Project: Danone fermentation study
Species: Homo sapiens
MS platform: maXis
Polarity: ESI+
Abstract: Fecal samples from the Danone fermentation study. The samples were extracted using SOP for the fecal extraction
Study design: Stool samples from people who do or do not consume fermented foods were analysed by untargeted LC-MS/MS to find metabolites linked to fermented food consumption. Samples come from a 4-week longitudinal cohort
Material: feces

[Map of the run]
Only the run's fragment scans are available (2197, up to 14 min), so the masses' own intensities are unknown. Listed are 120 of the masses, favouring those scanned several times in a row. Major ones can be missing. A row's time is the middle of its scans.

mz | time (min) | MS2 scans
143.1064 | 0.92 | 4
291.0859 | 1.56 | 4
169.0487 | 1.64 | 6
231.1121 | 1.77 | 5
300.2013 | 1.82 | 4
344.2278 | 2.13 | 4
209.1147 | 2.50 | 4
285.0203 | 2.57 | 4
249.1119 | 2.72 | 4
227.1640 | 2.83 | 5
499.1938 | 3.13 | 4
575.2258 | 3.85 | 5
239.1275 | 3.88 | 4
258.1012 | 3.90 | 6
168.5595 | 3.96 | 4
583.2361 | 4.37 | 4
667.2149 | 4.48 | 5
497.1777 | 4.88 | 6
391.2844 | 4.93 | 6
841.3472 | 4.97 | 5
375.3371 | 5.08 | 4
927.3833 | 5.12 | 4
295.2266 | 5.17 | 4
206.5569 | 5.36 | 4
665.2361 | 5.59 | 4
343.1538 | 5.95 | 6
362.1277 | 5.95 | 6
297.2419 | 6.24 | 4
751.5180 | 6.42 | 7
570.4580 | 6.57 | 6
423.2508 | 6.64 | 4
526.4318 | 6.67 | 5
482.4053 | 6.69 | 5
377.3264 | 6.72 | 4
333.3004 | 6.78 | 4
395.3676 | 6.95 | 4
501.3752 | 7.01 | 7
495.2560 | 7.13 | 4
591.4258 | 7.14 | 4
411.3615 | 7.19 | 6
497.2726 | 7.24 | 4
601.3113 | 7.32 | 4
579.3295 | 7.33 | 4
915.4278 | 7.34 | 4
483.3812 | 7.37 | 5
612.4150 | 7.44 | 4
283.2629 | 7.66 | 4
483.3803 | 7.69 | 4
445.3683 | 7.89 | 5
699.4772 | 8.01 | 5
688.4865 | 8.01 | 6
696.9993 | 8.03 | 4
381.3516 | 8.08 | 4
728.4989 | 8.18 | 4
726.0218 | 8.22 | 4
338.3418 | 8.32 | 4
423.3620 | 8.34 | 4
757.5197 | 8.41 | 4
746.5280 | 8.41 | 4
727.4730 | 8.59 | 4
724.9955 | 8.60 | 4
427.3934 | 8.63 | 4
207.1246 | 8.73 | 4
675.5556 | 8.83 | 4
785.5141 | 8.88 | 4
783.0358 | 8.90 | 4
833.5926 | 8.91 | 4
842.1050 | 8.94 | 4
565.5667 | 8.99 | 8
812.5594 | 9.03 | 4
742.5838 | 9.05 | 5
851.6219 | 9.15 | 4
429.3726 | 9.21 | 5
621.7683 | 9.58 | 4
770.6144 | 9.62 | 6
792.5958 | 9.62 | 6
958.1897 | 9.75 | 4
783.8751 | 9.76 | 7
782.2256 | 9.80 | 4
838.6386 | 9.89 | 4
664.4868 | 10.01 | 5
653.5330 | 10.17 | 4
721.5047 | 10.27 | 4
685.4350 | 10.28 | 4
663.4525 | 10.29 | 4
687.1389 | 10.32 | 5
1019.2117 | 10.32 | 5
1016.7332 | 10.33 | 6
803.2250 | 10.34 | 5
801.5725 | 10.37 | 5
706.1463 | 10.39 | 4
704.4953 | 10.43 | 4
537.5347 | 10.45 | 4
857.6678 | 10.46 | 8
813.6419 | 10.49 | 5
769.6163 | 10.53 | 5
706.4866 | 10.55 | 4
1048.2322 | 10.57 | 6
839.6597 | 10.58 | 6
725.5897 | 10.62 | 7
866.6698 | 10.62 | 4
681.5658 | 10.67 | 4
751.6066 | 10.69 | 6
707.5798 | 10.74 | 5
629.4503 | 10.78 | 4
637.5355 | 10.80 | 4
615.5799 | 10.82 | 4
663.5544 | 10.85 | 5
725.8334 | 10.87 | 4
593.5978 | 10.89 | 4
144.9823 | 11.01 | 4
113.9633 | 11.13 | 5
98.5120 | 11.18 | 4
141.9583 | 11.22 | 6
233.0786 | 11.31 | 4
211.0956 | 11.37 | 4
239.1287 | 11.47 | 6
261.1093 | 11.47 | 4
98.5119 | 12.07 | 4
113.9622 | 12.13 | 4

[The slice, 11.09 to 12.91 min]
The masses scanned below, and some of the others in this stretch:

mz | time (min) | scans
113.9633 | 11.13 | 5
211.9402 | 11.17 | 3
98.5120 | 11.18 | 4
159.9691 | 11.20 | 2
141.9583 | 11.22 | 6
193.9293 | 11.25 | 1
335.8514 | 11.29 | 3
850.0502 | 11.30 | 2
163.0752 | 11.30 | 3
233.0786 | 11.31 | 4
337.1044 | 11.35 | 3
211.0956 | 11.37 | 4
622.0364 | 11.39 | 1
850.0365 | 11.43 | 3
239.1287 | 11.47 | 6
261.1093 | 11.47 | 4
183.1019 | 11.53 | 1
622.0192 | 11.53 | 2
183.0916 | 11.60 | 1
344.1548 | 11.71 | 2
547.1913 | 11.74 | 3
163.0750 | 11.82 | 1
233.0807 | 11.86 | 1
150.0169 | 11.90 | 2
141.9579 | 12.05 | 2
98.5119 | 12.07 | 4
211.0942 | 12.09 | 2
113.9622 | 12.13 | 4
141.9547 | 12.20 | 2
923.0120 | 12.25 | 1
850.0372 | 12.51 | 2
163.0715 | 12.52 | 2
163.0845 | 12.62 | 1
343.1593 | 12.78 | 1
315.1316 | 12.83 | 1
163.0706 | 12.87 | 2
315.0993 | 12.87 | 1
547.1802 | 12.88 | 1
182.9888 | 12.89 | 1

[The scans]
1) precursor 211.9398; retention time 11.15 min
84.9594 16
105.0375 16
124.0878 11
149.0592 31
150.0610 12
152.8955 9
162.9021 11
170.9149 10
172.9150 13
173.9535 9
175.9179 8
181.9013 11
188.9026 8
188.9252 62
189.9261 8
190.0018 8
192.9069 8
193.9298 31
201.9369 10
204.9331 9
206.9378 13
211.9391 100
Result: Neutral losses: H2O to 193.9298, 2 H2O to 175.9179.

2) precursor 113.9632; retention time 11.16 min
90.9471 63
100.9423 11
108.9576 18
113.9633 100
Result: Likely inorganic or metal-containing ion. (p = 0.80)

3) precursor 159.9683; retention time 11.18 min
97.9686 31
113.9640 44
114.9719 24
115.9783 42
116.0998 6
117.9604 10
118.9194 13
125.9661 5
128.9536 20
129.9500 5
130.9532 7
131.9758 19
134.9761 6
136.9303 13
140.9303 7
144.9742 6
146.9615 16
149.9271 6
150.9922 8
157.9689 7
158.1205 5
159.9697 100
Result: Likely inorganic or metal-containing ion. This scan alone may not settle the call. (p = 0.78)

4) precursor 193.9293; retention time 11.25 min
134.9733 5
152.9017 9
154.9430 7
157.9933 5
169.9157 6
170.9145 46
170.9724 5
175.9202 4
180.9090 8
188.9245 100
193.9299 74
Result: Likely inorganic or metal-containing ion. (p = 0.80)

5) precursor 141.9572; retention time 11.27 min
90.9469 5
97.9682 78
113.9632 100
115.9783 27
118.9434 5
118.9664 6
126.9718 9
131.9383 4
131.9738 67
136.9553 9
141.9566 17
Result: Likely inorganic or metal-containing ion. (p = 0.80)

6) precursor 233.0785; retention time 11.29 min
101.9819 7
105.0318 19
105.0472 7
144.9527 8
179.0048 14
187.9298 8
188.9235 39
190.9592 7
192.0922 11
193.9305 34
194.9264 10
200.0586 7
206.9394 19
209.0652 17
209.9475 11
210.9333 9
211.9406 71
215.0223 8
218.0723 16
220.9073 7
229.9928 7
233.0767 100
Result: Ion formula C11H14NaO4+; adduct and structure open. Another ion of the same compound would help confirm this. Some main peaks are unassigned, so the spectrum may be mixed.

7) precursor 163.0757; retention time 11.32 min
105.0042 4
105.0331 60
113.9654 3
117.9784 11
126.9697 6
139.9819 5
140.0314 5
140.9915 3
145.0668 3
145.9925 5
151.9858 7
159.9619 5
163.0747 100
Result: Ion C10H11O2+, likely [M+H]+ of C10H10O2; structure open. (p = 0.88).
Chance of each structure for C10H10O2 [M+H]+:
Benzoylacetone, CC(=O)CC(=O)c1ccccc1 (0.37)
1-(7-methoxycyclohepta-1,3,4,6-tetraen-1-yl)ethanone, COC1=CC=C=CC=C1C(C)=O (0.14)
2-methyl-4a,8a-dihydrochromen-4-one, CC1=CC(=O)C2C=CC=CC2O1 (0.11)
Allyl benzoate, C=CCOC(=O)c1ccccc1 (0.07)
other (0.31)
Annotated peaks:
m/z 163.0747 precursor
m/z 105.0331 C7H5O+ (C3H6O lost)

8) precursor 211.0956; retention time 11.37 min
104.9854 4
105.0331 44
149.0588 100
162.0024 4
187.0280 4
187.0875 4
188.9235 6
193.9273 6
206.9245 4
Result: [M+H]+ of C11H14O4, probably 2-(2-Hydroxyethoxy)ethyl benzoate, O=C(OCCOCCO)c1ccccc1. This scan alone may not settle the call. (p = 0.73).
Chance of each structure for C11H14O4 [M+H]+:
2-(2-Hydroxyethoxy)ethyl benzoate, O=C(OCCOCCO)c1ccccc1 (0.73)
other (0.27)
Annotated peaks:
m/z 149.0588 C9H9O2+ (*CCOC(=O)c1ccccc1)
m/z 105.0331 C7H5O+ benzoyl

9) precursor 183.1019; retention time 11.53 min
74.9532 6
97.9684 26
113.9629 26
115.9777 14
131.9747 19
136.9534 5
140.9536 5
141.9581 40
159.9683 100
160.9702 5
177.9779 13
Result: Likely inorganic or metal-containing ion. (p = 0.80)

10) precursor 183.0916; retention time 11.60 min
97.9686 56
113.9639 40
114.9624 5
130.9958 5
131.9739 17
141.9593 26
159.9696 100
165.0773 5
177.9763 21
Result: Likely inorganic or metal-containing ion. (p = 0.80)

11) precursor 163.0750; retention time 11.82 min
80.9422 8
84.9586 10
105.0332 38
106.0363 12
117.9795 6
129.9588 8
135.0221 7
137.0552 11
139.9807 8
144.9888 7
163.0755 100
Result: Ion C10H11O2+, likely [M+H]+ of C10H10O2; structure open.

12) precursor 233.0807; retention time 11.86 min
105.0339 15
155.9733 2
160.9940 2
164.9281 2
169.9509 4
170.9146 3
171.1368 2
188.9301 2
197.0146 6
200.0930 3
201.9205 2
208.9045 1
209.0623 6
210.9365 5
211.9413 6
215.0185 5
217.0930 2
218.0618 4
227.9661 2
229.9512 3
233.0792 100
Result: Ion formula probably C13H13O4+.

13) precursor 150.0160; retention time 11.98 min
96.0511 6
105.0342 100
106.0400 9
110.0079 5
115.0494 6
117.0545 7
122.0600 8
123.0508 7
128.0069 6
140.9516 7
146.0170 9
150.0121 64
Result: Unassigned.

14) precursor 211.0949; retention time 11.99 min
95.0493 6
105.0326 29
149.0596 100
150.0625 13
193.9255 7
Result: Ion formula probably C11H15O4+. This scan alone may not settle the call. (p = 0.53).
Chance of each structure for C11H14O4 [M+H]+:
2-(2-Hydroxyethoxy)ethyl benzoate, O=C(OCCOCCO)c1ccccc1 (0.33)
other (0.67)
Annotated peaks:
m/z 149.0596 C9H9O2+ (C2H6O2 lost)
m/z 105.0326 C7H5O+ (C4H10O3 lost)
m/z 95.0493 C6H7O+ (C5H8O3 lost)

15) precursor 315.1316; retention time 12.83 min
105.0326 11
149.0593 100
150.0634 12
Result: Formula candidates: C10H24N2O7P+ 0.10; C17H19N2O4+ 0.09.

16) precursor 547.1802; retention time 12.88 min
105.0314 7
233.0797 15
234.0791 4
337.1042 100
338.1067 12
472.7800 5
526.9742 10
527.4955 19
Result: Ion formula probably C27H31O12+. (p = 0.78).
Chance of each structure for C27H30O12 [M+H]+:
COc1cc(C2Oc3c(OC)cc(C=CC(=O)OC4CC(O)(C(=O)O)CC(O)C4O)cc3C2CO)ccc1O (0.21)
COc1cc(C2Oc3c(OC)cc(C=CC(=O)OC4C(O)CC(O)(C(=O)O)CC4O)cc3C2CO)ccc1O (0.05)
other (0.74)
Annotated peaks:
m/z 337.1042 C20H17O5+
m/z 233.0797 C13H13O4+

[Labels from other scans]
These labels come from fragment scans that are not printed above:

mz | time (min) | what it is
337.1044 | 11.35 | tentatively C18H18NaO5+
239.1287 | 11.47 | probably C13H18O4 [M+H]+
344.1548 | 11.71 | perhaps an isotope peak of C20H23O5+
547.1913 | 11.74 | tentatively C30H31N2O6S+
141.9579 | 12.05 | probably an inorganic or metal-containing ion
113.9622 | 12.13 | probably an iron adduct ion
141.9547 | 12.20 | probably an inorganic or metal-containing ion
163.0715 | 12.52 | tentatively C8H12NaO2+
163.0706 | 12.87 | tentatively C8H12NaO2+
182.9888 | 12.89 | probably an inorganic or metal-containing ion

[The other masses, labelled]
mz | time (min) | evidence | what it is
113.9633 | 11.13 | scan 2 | probably an inorganic or metal-containing ion
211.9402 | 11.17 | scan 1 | no label
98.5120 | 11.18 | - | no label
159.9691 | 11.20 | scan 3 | probably an inorganic or metal-containing ion
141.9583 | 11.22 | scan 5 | probably an inorganic or metal-containing ion
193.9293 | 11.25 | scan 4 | probably an inorganic or metal-containing ion
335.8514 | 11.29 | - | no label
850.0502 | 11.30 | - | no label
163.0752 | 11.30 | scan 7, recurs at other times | probably C10H10O2 [M+H]+ (perhaps background, or a peak's tail)
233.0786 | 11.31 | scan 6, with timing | probably [M+Na]+ of the molecule that gives 211.0956 (likely 2-(2-Hydroxyethoxy)ethyl benzoate), usually a lab contaminant
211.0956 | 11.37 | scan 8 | likely 2-(2-Hydroxyethoxy)ethyl benzoate, C11H14O4 [M+H]+, usually a lab contaminant
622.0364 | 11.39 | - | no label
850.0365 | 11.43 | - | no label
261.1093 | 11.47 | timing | probably [M+Na]+ of the molecule that gives 239.1287 (C13H18O4)
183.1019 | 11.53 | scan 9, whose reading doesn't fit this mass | no label
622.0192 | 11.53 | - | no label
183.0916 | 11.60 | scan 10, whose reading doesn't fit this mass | no label
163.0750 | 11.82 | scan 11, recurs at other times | probably C10H10O2 [M+H]+ (perhaps background, or a peak's tail)
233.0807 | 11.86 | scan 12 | tentatively C13H13O4+
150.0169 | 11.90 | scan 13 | no label
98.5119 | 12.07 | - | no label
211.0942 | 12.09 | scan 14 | tentatively C11H15O4+
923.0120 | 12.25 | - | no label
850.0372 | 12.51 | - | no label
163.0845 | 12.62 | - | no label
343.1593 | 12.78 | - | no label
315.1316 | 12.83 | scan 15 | no label
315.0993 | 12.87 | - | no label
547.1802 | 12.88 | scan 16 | tentatively C27H31O12+

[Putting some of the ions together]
- At 11.37 min, 2 masses probably come from one molecule, likely 2-(2-Hydroxyethoxy)ethyl benzoate (C11H14O4), usually a lab contaminant: 211.0956 [M+H]+ and 233.0786 [M+Na]+.
- At 11.47 min, 2 masses probably come from one molecule, C13H18O4: 239.1287 [M+H]+ and 261.1093 [M+Na]+.